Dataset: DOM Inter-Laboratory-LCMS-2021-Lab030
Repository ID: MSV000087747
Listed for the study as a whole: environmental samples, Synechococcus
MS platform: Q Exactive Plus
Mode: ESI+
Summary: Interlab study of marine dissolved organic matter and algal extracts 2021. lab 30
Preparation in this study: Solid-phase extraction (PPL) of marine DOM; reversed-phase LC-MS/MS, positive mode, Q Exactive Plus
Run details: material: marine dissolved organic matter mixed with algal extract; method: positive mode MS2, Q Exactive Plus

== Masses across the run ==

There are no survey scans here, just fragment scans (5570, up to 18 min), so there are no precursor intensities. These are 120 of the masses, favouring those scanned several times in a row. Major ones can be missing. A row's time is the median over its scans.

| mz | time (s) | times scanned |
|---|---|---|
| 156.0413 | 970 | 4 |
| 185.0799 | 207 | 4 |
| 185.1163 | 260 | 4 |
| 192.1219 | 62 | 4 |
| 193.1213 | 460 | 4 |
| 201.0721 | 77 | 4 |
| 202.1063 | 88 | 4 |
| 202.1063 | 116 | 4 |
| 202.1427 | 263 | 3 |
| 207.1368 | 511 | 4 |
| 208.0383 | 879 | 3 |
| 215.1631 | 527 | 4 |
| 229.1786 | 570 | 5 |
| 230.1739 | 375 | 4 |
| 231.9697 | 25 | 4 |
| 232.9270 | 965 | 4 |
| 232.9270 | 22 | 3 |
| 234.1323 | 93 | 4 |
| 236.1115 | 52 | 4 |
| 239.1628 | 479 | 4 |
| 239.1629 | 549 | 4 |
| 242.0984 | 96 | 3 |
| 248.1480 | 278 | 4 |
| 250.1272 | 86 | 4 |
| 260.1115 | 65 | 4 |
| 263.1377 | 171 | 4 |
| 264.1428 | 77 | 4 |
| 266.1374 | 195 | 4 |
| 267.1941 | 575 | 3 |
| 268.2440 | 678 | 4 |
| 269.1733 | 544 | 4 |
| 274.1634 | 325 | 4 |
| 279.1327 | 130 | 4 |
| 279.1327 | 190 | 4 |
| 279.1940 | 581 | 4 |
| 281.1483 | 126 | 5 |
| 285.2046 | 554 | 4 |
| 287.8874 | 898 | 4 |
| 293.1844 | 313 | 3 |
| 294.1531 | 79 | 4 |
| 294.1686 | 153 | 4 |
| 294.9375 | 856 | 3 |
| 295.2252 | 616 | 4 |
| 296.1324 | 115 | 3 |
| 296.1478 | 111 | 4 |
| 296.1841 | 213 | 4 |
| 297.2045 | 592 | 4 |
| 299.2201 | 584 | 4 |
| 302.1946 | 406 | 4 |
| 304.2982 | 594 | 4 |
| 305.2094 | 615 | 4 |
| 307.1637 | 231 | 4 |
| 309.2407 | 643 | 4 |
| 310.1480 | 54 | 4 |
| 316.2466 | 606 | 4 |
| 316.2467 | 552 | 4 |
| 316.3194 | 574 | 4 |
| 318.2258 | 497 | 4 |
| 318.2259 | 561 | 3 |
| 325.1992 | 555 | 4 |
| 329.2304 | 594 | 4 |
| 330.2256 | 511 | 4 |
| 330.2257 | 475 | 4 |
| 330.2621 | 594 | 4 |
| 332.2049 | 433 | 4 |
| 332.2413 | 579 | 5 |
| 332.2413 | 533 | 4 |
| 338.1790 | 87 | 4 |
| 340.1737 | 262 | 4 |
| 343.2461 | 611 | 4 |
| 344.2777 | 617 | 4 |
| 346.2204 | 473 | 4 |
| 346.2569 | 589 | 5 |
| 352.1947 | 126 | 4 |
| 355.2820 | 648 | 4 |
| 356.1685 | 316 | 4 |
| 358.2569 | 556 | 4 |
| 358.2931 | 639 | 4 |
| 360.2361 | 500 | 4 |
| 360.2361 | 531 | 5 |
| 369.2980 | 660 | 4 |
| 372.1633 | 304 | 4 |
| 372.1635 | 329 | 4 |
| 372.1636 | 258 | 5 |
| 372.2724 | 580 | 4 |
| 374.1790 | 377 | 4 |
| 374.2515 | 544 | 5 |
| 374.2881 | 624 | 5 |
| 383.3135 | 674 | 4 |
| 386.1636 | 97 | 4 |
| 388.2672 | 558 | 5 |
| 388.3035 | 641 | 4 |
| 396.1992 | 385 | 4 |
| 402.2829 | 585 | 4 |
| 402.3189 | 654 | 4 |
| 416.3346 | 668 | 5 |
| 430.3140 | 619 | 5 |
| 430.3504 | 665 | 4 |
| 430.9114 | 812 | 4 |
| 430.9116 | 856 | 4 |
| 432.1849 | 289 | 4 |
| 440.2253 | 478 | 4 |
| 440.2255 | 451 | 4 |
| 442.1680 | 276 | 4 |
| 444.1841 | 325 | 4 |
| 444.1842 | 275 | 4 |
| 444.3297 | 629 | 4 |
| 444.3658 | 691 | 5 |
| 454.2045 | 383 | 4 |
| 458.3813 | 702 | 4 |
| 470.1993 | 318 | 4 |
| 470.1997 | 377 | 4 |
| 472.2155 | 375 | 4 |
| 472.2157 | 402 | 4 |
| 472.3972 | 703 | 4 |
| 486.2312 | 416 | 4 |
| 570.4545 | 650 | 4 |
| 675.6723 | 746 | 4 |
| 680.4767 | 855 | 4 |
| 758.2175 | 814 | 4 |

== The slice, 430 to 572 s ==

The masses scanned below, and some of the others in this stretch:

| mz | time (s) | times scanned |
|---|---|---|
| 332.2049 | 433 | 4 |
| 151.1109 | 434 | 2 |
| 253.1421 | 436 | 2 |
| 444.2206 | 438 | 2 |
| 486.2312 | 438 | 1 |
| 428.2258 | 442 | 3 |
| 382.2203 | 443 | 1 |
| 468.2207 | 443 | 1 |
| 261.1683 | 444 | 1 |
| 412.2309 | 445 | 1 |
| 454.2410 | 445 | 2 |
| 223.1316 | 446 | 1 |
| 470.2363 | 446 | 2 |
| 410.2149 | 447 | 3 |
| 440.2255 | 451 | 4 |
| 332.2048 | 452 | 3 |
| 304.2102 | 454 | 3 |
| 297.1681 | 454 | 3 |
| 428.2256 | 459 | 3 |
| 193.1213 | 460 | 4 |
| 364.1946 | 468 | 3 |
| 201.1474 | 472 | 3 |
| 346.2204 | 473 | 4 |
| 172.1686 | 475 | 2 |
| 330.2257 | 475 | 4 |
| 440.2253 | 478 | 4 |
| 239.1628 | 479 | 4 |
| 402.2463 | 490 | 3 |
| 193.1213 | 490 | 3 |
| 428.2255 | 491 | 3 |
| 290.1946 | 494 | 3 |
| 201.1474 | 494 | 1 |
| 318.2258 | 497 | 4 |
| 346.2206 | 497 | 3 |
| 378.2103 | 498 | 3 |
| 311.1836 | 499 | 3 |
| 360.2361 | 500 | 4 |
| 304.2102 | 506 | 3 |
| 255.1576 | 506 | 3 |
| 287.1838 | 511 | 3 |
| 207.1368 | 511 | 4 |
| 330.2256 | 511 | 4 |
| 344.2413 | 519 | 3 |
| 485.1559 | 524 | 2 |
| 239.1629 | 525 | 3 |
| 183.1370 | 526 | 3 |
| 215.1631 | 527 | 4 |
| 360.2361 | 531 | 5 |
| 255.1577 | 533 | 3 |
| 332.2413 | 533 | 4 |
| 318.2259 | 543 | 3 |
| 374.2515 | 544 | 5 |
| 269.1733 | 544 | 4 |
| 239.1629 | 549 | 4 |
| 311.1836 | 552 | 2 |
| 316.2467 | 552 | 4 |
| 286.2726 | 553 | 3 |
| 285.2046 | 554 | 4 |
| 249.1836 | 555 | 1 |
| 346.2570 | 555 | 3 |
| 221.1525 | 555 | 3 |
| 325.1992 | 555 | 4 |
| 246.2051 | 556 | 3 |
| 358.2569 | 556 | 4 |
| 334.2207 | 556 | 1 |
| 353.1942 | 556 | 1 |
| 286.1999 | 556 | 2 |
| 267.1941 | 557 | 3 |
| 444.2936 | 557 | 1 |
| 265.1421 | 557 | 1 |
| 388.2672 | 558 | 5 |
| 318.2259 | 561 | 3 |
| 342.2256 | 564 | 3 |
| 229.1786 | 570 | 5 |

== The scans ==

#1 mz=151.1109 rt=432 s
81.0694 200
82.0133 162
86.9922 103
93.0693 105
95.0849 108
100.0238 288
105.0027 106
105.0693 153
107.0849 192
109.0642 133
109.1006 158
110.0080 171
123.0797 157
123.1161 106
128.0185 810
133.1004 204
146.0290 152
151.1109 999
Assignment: Neutral losses: H2O to 133.1004, C2H4 to 123.0797, C2H2O to 109.1006, C2H6O to 105.0693. The ion is C10H15O+.

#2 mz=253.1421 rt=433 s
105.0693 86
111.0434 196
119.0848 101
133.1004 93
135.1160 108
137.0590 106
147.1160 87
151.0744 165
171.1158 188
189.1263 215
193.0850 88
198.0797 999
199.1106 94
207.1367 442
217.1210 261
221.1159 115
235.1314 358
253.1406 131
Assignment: Neutral losses: H2O to 235.1314, 2 H2O to 217.1210, CH2O2 to 207.1367, CH2O2 + H2O to 189.1263. Fragment formulas: 235.1314 C14H19O3+, 207.1367 C13H19O2+. Likely formula C14H20O4 ([M+H]+, ion C14H21O4+).

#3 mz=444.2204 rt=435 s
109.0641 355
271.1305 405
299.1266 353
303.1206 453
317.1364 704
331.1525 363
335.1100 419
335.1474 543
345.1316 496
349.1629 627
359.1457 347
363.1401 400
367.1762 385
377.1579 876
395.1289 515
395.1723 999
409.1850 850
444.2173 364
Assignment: Assigned product ions: 377.1579 C20H25O7+, 317.1364 C18H21O5+. Likely formula C21H30O9 ([M+NH4]+, ion C21H34NO9+).

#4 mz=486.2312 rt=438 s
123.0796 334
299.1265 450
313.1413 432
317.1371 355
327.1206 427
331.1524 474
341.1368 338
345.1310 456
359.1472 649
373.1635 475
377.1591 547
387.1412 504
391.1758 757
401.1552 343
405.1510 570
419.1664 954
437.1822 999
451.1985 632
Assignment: The ion is C23H36NO10+.

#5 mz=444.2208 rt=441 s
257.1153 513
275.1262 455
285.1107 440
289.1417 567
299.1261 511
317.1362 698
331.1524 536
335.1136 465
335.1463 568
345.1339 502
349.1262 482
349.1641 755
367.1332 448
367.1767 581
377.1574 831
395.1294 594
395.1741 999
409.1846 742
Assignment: Neutral losses: H2O + NH3 to 409.1846. Likely formula C21H30O9 ([M+NH4]+, ion C21H34NO9+).

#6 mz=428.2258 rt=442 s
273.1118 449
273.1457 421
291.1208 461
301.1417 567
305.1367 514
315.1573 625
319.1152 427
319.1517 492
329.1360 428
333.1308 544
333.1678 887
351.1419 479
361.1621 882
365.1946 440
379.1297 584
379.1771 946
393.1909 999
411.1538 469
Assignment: Likely formula C21H30O8 ([M+NH4]+, ion C21H34NO8+).

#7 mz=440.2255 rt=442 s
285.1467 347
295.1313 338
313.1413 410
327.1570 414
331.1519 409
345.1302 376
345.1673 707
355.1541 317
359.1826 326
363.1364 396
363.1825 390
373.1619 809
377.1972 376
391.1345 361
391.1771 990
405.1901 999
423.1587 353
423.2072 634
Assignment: Likely formula C22H30O8 ([M+NH4]+, ion C22H34NO8+).

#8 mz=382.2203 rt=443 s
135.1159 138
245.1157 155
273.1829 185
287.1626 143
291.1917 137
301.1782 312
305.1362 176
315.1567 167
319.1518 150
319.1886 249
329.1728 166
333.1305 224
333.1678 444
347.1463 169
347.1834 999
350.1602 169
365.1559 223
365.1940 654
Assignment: Assigned ions: 365.1940 C20H29O6+, 347.1834 C20H27O5+. Likely formula C20H28O6 ([M+NH4]+, ion C20H32NO6+).

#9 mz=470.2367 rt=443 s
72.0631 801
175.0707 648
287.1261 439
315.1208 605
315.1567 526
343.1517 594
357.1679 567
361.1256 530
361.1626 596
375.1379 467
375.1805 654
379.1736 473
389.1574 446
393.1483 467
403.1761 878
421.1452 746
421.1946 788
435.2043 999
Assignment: Neutral losses: C3H9NO2 to 379.1736. Likely formula C23H32O9 ([M+NH4]+, ion C23H36NO9+).

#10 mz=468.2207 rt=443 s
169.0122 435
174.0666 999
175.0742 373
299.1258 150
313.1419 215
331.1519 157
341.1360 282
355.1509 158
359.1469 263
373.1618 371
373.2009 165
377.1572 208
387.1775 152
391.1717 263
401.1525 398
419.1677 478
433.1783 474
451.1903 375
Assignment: Likely formula C23H30O9 ([M+NH4]+, ion C23H34NO9+).

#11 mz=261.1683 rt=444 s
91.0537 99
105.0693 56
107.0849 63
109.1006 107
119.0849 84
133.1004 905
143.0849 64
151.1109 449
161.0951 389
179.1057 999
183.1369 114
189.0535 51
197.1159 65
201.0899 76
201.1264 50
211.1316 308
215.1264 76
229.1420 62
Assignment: Assigned ions: 179.1057 C11H15O2+, 161.0951 C11H13O+, 151.1109 C10H15O+, 133.1004 C10H13+. Likely formula C13H24O5 ([M+H]+, ion C13H25O5+).

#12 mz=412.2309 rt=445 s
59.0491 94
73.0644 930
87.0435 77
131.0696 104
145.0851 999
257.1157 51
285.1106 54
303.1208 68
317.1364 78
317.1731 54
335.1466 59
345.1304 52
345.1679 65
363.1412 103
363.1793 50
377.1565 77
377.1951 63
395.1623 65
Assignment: Likely formula C21H30O7 ([M+NH4]+, ion C21H34NO7+).

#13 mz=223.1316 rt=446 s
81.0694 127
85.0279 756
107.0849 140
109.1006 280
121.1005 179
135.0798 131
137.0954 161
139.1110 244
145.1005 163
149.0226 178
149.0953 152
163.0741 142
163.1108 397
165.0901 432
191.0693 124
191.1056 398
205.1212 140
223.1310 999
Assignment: The ion is C13H19O3+.

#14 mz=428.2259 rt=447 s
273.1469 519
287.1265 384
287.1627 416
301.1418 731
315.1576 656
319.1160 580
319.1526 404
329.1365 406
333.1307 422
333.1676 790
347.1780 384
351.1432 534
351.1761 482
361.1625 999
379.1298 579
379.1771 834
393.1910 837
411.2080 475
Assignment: Likely formula C21H30O8 ([M+NH4]+, ion C21H34NO8+).

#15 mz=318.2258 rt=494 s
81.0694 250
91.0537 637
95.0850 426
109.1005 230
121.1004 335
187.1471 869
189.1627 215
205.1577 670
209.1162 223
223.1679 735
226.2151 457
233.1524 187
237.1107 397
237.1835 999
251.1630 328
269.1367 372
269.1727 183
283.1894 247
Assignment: The ion is C16H32NO5+.

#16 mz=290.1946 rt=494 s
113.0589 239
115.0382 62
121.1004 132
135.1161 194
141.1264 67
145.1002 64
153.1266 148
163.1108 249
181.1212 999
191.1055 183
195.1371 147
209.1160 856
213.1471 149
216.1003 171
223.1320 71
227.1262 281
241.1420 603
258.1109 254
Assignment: Fragments: 241.1420 C13H21O4+, 227.1262 C12H19O4+, 209.1160 C12H17O3+, 181.1212 C11H17O2+. Likely formula C14H24O5 ([M+NH4]+, ion C14H28NO5+).

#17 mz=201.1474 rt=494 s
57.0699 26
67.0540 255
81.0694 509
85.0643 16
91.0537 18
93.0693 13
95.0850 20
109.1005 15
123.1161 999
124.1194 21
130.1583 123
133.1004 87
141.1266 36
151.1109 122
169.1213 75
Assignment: Likely formula C11H20O3 ([M+H]+, ion C11H21O3+).

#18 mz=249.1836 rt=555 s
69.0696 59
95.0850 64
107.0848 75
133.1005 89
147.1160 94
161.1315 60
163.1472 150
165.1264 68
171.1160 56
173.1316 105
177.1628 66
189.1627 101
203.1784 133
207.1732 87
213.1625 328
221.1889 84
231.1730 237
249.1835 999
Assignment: Assigned product ions: 231.1730 C16H23O+, 213.1625 C16H21+, 163.1472 C12H19+. The ion is C16H25O2+.

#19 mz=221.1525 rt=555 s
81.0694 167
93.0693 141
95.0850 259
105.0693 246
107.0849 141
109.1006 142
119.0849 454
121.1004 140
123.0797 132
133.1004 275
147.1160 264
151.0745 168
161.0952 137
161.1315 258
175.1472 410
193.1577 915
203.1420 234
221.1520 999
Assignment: Assigned product ions: 193.1577 C13H21O+, 175.1472 C13H19+, 119.0849 C9H11+. The ion is C14H21O2+.

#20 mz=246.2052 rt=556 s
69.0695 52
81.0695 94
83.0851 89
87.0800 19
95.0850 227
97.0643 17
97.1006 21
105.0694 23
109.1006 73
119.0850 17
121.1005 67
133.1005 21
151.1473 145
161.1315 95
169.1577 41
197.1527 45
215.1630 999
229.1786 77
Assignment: The ion is C13H28NO3+.

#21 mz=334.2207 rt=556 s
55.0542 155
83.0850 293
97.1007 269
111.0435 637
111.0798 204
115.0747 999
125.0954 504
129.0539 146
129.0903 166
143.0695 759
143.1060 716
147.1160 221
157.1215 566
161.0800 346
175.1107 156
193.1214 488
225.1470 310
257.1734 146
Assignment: Likely formula C16H28O6 ([M+NH4]+, ion C16H32NO6+).

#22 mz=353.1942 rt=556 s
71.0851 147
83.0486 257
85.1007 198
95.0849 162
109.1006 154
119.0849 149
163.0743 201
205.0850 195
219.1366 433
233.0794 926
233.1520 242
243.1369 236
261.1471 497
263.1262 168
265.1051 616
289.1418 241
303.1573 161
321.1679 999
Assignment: Likely formula C19H28O6 ([M+H]+, ion C19H29O6+).

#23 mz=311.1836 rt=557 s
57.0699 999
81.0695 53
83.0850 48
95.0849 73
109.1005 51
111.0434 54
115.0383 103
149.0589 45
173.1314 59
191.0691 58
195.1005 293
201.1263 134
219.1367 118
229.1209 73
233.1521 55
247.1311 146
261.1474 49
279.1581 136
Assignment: Likely formula C17H26O5 ([M+H]+, ion C17H27O5+).

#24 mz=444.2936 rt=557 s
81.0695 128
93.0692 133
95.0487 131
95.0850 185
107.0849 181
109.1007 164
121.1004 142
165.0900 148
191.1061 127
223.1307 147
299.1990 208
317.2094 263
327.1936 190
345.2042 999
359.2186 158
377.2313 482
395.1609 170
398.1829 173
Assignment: Fragment formulas: 345.2042 C21H29O4+, 317.2094 C20H29O3+. Likely formula C23H38O7 ([M+NH4]+, ion C23H42NO7+).

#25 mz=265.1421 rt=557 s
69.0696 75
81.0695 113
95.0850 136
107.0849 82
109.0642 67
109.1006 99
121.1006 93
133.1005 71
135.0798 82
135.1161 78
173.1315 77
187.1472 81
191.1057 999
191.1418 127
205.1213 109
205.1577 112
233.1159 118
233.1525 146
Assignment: The ion is C15H21O4+.

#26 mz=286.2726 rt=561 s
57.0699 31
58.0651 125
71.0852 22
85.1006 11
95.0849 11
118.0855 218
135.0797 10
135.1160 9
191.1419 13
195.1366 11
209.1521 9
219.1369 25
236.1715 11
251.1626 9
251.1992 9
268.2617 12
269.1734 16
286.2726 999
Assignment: The ion is C17H36NO2+.
Chance of each structure for C17H36NO2 [M]+: 2-carboxyethyl-dodecyl-dimethylazanium, CCCCCCCCCCCC[N+](C)(C)CCC(=O)O 43%; other 57%

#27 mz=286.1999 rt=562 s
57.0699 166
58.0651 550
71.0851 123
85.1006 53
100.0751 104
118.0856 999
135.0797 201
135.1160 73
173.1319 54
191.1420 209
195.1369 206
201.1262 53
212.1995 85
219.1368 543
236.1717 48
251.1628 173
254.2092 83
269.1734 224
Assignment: Assigned ions: 269.1734 C15H25O4+, 219.1368 C14H19O2+. The ion is C15H28NO4+.

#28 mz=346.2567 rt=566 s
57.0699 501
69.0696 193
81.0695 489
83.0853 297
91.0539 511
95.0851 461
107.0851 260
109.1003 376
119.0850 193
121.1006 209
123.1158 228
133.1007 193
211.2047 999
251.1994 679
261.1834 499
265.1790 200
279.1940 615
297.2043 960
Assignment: The ion is C18H36NO5+.

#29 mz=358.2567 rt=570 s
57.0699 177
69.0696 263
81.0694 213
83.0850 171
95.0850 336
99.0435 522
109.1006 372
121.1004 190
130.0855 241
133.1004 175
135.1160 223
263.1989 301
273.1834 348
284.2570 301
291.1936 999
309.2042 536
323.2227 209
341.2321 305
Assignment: The ion is C19H36NO5+.

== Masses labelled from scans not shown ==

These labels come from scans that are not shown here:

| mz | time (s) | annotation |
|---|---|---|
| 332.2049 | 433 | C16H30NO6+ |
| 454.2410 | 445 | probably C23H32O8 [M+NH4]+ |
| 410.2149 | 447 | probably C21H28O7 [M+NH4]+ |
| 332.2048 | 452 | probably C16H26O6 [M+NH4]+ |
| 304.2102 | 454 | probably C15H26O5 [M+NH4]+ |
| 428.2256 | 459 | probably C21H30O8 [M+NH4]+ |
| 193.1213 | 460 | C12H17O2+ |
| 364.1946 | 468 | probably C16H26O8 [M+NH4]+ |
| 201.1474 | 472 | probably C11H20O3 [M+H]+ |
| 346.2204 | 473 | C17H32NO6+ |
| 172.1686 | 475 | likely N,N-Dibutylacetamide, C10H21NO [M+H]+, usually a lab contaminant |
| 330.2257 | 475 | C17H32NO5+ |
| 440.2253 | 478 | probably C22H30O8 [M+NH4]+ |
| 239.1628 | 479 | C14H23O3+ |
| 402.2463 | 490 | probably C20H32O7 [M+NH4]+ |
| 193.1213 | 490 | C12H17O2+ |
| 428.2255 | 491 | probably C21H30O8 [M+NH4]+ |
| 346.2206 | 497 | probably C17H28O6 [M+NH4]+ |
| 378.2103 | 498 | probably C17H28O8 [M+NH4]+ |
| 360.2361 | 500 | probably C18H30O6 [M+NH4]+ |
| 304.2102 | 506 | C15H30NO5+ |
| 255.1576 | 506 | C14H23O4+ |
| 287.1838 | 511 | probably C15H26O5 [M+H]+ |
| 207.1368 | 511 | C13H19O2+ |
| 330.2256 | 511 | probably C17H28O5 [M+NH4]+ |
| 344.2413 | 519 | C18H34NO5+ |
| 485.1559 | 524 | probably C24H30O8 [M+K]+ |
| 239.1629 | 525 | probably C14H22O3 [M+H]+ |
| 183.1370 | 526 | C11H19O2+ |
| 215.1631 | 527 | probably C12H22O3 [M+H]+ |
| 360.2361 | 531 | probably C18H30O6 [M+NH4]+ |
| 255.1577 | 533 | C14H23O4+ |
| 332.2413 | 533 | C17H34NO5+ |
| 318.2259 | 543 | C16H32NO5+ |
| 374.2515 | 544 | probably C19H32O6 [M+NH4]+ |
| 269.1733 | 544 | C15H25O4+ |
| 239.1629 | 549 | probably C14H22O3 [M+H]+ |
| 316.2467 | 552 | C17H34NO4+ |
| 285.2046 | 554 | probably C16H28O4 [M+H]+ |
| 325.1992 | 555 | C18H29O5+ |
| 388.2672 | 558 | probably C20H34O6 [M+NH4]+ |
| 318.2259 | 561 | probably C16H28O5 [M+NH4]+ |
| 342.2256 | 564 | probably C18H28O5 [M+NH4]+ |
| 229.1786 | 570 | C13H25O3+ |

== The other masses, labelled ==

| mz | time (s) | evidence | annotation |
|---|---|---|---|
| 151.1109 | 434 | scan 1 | probably C10H15O+ |
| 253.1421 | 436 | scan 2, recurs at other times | probably C14H20O4 [M+H]+ (perhaps background, or a peak's tail) |
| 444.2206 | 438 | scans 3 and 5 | probably C21H30O9 [M+NH4]+ |
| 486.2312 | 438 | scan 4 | probably C23H36NO10+ |
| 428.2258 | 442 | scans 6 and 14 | probably C21H30O8 [M+NH4]+ |
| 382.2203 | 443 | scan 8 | probably C20H28O6 [M+NH4]+ |
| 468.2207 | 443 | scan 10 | probably C23H30O9 [M+NH4]+ |
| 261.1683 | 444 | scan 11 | probably C13H24O5 [M+H]+ |
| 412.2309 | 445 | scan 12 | probably C21H30O7 [M+NH4]+ |
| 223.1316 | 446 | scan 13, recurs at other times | C13H19O3+ (perhaps background, or a peak's tail) |
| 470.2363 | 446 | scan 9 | probably C23H32O9 [M+NH4]+ |
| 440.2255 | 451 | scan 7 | probably C22H30O8 [M+NH4]+ |
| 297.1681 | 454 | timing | probably [M+H-H2O]+ of the molecule that gives 332.2048 (C16H26O6) |
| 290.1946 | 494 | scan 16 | probably C14H24O5 [M+NH4]+ |
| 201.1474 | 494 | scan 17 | probably C11H20O3 [M+H]+ |
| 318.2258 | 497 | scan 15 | C16H32NO5+ |
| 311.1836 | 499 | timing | probably [M+H-H2O]+ of the molecule that gives 346.2206 (C17H28O6) |
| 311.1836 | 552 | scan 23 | probably C17H26O5 [M+H]+ |
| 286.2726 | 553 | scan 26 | C17H36NO2+ |
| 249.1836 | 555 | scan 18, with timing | probably [M+H-2H2O]+ of the molecule that gives 285.2046 (C16H28O4) |
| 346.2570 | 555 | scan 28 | C18H36NO5+ |
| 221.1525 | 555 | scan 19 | C14H21O2+ |
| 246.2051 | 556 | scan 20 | C13H28NO3+ |
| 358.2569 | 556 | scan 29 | C19H36NO5+ |
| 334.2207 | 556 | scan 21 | probably C16H28O6 [M+NH4]+ |
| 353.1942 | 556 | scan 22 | probably C19H28O6 [M+H]+ |
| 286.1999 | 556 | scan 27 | C15H28NO4+ |
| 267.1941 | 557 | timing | probably [M+H-H2O]+ of the molecule that gives 285.2046 (C16H28O4) |
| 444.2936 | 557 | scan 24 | probably C23H38O7 [M+NH4]+ |
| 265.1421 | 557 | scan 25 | C15H21O4+ |

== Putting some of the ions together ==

- At 452 s, 2 masses probably come from one molecule, C16H26O6: 332.2048 [M+NH4]+ and 297.1681 [M+H-H2O]+.
- At 497 s, 2 masses probably come from one molecule, C17H28O6: 346.2206 [M+NH4]+ and 311.1836 [M+H-H2O]+.
- At 554 s, 3 masses probably come from one molecule, C16H28O4: 285.2046 [M+H]+, 267.1941 [M+H-H2O]+ and 249.1836 [M+H-2H2O]+.